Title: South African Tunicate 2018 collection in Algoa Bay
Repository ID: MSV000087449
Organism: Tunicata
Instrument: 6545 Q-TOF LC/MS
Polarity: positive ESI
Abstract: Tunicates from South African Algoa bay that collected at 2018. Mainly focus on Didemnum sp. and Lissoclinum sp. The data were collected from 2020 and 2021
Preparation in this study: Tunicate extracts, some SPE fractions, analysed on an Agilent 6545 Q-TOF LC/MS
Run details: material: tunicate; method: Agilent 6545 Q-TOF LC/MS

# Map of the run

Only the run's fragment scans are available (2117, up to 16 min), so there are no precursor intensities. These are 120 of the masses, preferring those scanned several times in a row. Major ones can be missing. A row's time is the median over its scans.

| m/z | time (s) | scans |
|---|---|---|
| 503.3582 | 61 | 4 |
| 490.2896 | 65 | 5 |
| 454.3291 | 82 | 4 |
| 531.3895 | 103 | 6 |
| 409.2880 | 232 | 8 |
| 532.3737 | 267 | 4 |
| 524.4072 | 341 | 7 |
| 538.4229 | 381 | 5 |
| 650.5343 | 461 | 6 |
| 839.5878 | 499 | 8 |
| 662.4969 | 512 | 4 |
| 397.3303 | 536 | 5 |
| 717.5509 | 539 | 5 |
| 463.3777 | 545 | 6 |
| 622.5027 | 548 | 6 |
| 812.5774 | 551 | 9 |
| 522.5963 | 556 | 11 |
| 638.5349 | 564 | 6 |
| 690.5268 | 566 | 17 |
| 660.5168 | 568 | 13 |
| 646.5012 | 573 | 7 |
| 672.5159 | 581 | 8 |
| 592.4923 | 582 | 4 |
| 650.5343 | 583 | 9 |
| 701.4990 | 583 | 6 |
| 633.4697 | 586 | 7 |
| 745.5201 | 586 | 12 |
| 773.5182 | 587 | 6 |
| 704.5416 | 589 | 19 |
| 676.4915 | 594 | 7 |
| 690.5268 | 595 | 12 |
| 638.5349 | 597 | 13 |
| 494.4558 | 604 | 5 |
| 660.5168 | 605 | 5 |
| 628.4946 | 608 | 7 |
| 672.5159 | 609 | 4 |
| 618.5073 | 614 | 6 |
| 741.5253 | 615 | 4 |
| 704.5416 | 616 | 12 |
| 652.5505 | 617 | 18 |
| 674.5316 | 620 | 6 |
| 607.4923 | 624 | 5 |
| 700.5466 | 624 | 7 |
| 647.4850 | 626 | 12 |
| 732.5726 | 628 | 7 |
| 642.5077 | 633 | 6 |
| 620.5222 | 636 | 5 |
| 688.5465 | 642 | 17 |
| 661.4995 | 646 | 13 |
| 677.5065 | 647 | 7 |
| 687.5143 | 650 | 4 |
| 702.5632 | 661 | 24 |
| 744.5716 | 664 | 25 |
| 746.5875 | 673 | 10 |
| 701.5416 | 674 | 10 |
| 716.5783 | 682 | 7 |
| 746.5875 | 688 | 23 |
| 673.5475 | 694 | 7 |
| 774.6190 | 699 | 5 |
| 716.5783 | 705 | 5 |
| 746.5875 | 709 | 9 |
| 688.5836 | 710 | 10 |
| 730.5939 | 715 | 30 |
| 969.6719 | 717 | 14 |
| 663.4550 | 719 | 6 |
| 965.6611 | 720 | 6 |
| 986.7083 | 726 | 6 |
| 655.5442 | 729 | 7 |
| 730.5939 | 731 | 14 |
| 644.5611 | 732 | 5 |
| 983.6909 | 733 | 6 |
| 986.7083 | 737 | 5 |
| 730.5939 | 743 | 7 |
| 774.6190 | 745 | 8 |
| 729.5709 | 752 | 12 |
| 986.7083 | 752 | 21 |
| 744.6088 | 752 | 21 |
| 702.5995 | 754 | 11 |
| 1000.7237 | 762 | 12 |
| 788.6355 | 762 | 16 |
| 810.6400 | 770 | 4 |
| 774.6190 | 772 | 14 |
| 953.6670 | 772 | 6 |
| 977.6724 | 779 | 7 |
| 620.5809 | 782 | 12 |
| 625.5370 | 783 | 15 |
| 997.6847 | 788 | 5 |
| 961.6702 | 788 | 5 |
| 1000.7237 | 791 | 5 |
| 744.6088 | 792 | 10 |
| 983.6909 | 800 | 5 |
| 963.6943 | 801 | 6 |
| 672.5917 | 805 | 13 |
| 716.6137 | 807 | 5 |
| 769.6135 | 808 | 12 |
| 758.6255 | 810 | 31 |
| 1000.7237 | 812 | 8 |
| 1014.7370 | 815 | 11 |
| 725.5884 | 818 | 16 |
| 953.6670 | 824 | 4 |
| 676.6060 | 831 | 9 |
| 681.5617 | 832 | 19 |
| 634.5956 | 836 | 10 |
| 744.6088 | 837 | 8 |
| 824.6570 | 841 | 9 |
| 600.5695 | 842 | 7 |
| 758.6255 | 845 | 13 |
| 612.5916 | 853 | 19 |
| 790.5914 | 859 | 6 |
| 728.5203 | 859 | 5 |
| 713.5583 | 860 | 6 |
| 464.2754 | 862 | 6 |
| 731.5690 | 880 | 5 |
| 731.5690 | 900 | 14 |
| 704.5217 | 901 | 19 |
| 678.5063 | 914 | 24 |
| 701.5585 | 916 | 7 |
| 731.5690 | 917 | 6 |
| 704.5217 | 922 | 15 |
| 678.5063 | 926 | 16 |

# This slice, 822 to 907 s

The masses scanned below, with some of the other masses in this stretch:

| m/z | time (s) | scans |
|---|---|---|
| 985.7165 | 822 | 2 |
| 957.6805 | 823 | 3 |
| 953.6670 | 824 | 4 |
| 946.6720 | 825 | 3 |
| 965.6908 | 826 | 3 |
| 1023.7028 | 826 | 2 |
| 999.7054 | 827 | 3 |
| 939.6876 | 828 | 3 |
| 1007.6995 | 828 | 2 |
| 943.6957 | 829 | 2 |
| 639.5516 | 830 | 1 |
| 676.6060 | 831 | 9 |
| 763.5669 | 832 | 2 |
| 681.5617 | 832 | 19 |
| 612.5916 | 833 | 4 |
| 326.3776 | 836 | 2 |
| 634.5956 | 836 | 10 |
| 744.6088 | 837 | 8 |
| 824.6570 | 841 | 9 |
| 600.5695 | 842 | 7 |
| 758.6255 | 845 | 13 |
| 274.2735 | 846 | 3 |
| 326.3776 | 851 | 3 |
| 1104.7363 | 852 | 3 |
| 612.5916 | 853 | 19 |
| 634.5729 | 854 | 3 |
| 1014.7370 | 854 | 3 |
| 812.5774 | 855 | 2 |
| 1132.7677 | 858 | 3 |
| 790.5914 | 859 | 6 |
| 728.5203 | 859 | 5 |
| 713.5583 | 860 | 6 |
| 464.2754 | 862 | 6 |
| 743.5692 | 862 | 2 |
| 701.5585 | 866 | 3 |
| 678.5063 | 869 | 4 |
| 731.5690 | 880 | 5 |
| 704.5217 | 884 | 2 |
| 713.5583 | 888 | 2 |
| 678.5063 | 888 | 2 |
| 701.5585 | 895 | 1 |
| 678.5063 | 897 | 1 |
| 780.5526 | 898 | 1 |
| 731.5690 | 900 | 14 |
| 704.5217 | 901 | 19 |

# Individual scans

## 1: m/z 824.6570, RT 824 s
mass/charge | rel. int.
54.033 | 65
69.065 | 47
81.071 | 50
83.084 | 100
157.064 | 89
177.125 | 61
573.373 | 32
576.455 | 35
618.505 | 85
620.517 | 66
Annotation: Fragments with one fitting formula: 83.084 C6H11+, 54.033 C3H4N+.

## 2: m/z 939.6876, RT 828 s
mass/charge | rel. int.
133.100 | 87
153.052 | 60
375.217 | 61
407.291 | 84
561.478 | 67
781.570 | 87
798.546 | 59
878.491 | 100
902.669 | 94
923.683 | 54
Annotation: Fragments with one fitting formula: 133.100 C10H13+.

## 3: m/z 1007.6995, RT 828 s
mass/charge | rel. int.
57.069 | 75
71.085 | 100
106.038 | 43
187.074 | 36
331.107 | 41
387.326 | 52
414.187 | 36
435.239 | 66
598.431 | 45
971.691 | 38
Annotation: Fragments with one fitting formula: 71.085 C5H11+, 57.069 C4H9+.

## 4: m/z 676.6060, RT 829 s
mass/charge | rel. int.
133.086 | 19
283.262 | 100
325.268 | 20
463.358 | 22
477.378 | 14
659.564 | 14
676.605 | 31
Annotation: Ranked ion formulas (unconfirmed): C43H82NO2S+ 0.55. If C43H82NO2S+: fragment formulas: 463.358 C29H51O2S+, 283.262 C18H35O2+.

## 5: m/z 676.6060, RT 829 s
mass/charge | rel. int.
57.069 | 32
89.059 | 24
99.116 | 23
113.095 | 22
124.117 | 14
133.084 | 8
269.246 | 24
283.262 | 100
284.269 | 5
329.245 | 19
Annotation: Ranked ion formulas (unconfirmed): C43H82NO2S+ 0.62; C46H78NO2+ 0.19. If C43H82NO2S+: fragments: 329.245 C22H33O2+, 283.262 C18H35O2+, 269.246 C17H33O2+, 113.095 C7H13O+, 99.116 C7H15+, 57.069 C4H9+.

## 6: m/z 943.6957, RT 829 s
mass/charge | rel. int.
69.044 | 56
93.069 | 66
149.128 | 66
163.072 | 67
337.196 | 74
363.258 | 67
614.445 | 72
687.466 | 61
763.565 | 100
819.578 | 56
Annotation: Fragments with one fitting formula: 93.069 C7H9+, 69.044 C3H5N2+.

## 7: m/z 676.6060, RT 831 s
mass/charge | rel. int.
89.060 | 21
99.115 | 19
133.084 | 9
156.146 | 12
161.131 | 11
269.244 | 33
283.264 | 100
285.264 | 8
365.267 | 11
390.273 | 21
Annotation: Fragments with one fitting formula: 161.131 C12H17+, 89.060 C4H9O2+. Often a marker: 89.060 (polyethylene glycol unit); isomers are possible.

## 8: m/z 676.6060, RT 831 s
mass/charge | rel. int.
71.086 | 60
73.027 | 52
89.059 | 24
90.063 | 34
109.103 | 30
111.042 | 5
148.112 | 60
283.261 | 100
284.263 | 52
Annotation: Ranked ion formulas (unconfirmed): C43H82NO2S+ 0.71; C46H78NO2+ 0.18. If C43H82NO2S+: assigned ions: 283.261 C18H35O2+, 148.112 C10H14N+, 73.027 C3H5O2+, 71.086 C5H11+.

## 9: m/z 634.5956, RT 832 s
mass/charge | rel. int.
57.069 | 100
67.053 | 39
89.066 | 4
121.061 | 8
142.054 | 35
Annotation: Fragments with one fitting formula: 67.053 C5H7+, 57.069 C4H9+.

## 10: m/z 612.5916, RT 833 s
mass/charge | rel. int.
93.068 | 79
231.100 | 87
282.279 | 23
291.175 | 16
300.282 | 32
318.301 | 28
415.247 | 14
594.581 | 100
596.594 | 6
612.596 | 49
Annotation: Likely the lipid Cer 38:0;O3 (C38H77NO4, [M+H]+).
Peak formulas, by exact mass:
93.068: C7H9+
282.279: C18H36NO+
594.581: C38H76NO3+
612.596: C38H78NO4+ precursor

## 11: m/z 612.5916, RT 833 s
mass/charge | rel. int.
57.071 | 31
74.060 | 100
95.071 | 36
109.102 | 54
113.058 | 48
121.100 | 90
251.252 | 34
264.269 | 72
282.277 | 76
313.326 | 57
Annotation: Tentatively the lipid Cer 38:0;O3 (C38H77NO4, [M+H]+).

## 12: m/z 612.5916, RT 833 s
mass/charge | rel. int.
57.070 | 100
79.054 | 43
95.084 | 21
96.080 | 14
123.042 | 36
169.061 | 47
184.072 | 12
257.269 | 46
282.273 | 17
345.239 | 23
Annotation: Ion formula C38H78NO4+; adduct and structure open. Likely class: Fatty Acyls.
Peak formulas, by exact mass:
57.070: C4H9+
79.054: C6H7+

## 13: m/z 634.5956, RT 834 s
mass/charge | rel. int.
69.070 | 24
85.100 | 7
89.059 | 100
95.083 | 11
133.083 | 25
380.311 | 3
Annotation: Fragments with one fitting formula: 89.059 C4H9O2+, 85.100 C6H13+, 69.070 C5H9+. Often a marker: 89.059 (polyethylene glycol unit); isomers are possible.

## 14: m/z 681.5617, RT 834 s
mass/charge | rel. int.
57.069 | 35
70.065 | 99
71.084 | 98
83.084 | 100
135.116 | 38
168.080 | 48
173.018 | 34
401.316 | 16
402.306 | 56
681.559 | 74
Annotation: Fragments with one fitting formula: 135.116 C10H15+, 70.065 C4H8N+, 57.069 C4H9+. Often a marker: 70.065 (proline immonium); isomers are possible.

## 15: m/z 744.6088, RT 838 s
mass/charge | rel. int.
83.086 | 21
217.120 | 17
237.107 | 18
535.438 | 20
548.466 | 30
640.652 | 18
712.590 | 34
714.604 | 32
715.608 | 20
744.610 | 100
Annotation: No annotation.

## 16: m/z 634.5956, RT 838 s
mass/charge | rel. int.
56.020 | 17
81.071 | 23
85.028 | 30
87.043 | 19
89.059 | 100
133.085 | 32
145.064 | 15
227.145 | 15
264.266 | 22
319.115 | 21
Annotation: Fragments with one fitting formula: 89.059 C4H9O2+, 87.043 C4H7O2+, 85.028 C4H5O2+. Often a marker: 89.059 (polyethylene glycol unit); isomers are possible.

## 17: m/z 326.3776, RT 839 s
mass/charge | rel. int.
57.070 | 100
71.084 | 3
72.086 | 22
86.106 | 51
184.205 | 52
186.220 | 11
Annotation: Ion formula C22H48N+; adduct and structure open. Likely class: Organonitrogen compounds.
Peak formulas, by exact mass:
57.070: C4H9+
184.205: C12H26N+
186.220: C12H28N+

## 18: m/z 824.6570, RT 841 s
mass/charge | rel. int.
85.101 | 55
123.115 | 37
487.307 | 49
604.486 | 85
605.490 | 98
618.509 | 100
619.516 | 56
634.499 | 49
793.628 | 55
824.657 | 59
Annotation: Fragments with one fitting formula: 85.101 C6H13+.

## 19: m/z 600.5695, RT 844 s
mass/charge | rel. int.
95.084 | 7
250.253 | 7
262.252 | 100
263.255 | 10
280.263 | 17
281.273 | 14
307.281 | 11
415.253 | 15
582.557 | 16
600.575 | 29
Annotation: Ranked ion formulas (unconfirmed): C40H74NO2+ 0.91. Top candidate: [M+H]+ of C40H73NO2. If C40H74NO2+: assigned ions: 582.557 C40H72NO+, 280.263 C18H34NO+, 262.252 C18H32N+, 95.084 C7H11+. Neutral losses: H2O to 582.557.

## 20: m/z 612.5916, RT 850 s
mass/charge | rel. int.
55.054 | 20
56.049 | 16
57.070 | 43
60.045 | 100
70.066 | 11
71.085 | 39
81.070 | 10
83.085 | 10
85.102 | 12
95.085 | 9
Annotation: [M+H]+ of Cer 38:0;O3, C38H77NO4.
Peak formulas, by exact mass:
55.054: C4H7+
56.049: C3H6N+
57.070: C4H9+
60.045: C2H6NO+
71.085: C5H11+
81.070: C6H9+
83.085: C6H11+
95.085: C7H11+

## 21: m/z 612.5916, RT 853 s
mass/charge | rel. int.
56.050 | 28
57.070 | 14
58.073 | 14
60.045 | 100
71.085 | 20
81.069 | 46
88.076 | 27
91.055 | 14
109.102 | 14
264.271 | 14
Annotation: [M+H]+ of Cer 38:0;O3, C38H77NO4.
Peak formulas, by exact mass:
56.050: C3H6N+
57.070: C4H9+
60.045: C2H6NO+
71.085: C5H11+
81.069: C6H9+
88.076: C4H10NO+
91.055: C7H7+

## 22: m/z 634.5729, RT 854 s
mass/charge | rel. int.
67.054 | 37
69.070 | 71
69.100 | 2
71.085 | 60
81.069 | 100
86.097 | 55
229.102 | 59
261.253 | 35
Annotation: Appears at about the same time as scan 20, and the two masses fit one molecule, C38H77NO4, as [M+H]+ there and [M+Na]+ here. [M+Na]+ of Cer 38:0;O3, C38H77NO4. This ion alone may not settle the call.
Peak formulas, by exact mass:
67.054: C5H7+
69.070: C5H9+
71.085: C5H11+
81.069: C6H9+

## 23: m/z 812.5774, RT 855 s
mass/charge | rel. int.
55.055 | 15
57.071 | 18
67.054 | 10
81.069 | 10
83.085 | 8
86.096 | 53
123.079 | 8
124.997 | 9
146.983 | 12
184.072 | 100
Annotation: Ion formula probably C45H83NO9P+.
Peak formulas, by exact mass:
55.055: C4H7+
67.054: C5H7+
81.069: C6H9+
83.085: C6H11+
86.096: C5H12N+
123.079: C8H11O+
146.983: C4H4O4P+

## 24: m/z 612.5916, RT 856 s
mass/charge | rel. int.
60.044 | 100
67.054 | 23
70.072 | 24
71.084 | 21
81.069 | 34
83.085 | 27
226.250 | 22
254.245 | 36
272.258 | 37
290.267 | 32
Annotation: Ion formula C38H78NO4+; adduct and structure open.
Peak formulas, by exact mass:
67.054: C5H7+
71.084: C5H11+
81.069: C6H9+
83.085: C6H11+
254.245: C16H32NO+
272.258: C16H34NO2+
290.267: C16H36NO3+

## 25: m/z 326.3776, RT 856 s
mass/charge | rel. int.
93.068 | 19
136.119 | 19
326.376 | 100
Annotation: Ion formula C22H48N+; adduct and structure open. A better scan would help confirm this.

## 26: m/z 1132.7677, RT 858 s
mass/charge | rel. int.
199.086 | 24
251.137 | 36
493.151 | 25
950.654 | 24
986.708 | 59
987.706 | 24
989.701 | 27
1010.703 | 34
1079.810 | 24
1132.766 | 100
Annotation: Neutral losses: C6H10O4 to 986.708.

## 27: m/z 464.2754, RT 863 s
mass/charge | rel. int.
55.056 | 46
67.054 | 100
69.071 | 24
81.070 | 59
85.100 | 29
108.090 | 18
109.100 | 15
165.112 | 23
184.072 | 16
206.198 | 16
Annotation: C22H43NO7P+; most likely C22H42NO7P as [M+H]+. No structure assigned. Likely class: Glycerophospholipids. A better scan would help confirm this.
Peak formulas, by exact mass:
67.054: C5H7+
69.071: C5H9+
81.070: C6H9+
85.100: C6H13+
165.112: C7H17O4+

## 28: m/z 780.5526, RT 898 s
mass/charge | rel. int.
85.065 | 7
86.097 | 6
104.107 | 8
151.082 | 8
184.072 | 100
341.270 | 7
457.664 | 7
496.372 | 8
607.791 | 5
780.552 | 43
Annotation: C44H79NO8P+; most likely C44H78NO8P as [M+H]+. No structure assigned. Likely class: Glycerophospholipids.
Peak formulas, by exact mass:
85.065: C5H9O+
86.097: C5H12N+
104.107: C5H14NO+
496.372: C25H55NO6P+
780.552: C44H79NO8P+ precursor

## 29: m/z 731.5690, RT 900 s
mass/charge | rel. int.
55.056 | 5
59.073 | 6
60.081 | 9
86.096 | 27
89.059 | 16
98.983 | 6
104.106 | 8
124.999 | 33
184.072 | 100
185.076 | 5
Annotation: Ion formula probably C40H80N2O7P+. A better scan would help confirm this.
Peak formulas, by exact mass:
60.081: C3H10N+
86.096: C5H12N+
98.983: H4O4P+
104.106: C5H14NO+
124.999: C2H6O4P+

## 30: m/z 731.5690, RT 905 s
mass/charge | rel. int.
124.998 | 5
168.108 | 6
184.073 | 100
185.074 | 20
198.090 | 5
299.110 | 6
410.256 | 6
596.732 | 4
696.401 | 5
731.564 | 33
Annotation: C40H80N2O7P+; most likely C40H79N2O7P as [M+H]+. No structure assigned.
Peak formulas, by exact mass:
124.998: C4HN2O3+
198.090: C13H12NO+
731.564: C40H80N2O7P+ precursor

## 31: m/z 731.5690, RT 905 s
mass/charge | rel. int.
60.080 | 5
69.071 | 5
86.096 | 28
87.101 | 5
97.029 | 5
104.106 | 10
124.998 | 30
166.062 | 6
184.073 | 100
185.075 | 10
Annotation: Tentatively the lipid SM 35:2;O3 (C40H79N2O7P, [M+H]+).
Peak formulas, by exact mass:
60.080: C3H10N+
86.096: C5H12N+
104.106: C5H14NO+
124.998: C4HN2O3+
166.062: C5H13NO3P+

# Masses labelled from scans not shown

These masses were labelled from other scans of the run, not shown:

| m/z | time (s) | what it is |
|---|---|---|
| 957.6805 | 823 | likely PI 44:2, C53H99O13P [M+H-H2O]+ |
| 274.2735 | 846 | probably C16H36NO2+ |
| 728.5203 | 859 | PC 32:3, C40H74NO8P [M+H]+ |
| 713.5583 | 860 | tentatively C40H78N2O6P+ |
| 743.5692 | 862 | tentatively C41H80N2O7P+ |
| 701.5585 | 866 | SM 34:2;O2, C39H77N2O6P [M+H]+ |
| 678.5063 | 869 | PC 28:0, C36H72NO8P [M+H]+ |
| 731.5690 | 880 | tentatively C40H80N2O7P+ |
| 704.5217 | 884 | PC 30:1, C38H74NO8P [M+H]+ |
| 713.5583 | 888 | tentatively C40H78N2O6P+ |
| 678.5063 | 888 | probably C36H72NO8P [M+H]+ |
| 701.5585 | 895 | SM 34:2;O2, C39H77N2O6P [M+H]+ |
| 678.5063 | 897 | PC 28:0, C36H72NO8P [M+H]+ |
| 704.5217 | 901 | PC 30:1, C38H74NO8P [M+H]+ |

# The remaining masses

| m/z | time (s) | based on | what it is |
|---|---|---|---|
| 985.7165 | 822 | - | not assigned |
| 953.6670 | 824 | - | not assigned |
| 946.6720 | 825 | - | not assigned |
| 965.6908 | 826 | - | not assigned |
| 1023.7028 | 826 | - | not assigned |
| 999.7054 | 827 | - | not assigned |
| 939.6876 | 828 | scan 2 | not assigned |
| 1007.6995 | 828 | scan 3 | not assigned |
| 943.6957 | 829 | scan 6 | not assigned |
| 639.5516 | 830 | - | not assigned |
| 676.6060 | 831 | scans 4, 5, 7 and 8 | not assigned |
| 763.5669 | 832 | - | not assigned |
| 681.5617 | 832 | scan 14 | not assigned |
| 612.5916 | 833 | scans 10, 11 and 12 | likely Cer 38:0;O3, C38H77NO4 [M+H]+ |
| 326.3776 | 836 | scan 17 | C22H48N+ |
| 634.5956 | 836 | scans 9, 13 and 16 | not assigned |
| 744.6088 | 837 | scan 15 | not assigned |
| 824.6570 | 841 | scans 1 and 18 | not assigned |
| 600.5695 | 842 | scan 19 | not assigned |
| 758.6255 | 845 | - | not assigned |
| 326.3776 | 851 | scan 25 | probably C22H48N+ |
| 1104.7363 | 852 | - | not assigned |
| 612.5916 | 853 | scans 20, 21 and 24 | Cer 38:0;O3, C38H77NO4 [M+H]+ |
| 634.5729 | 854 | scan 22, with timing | probably [M+Na]+ of the molecule that gives 612.5916 (Cer 38:0;O3) |
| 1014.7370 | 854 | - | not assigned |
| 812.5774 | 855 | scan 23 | tentatively C45H83NO9P+ |
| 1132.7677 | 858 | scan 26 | not assigned |
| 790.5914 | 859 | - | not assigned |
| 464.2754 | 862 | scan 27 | probably C22H42NO7P [M+H]+ |
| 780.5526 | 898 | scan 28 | probably C44H78NO8P [M+H]+ |
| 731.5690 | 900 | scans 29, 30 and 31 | tentatively SM 35:2;O3, C40H79N2O7P [M+H]+ |

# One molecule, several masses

- At 853 s, 2 masses probably come from one molecule, Cer 38:0;O3 (C38H77NO4): 612.5916 [M+H]+ and 634.5729 [M+Na]+.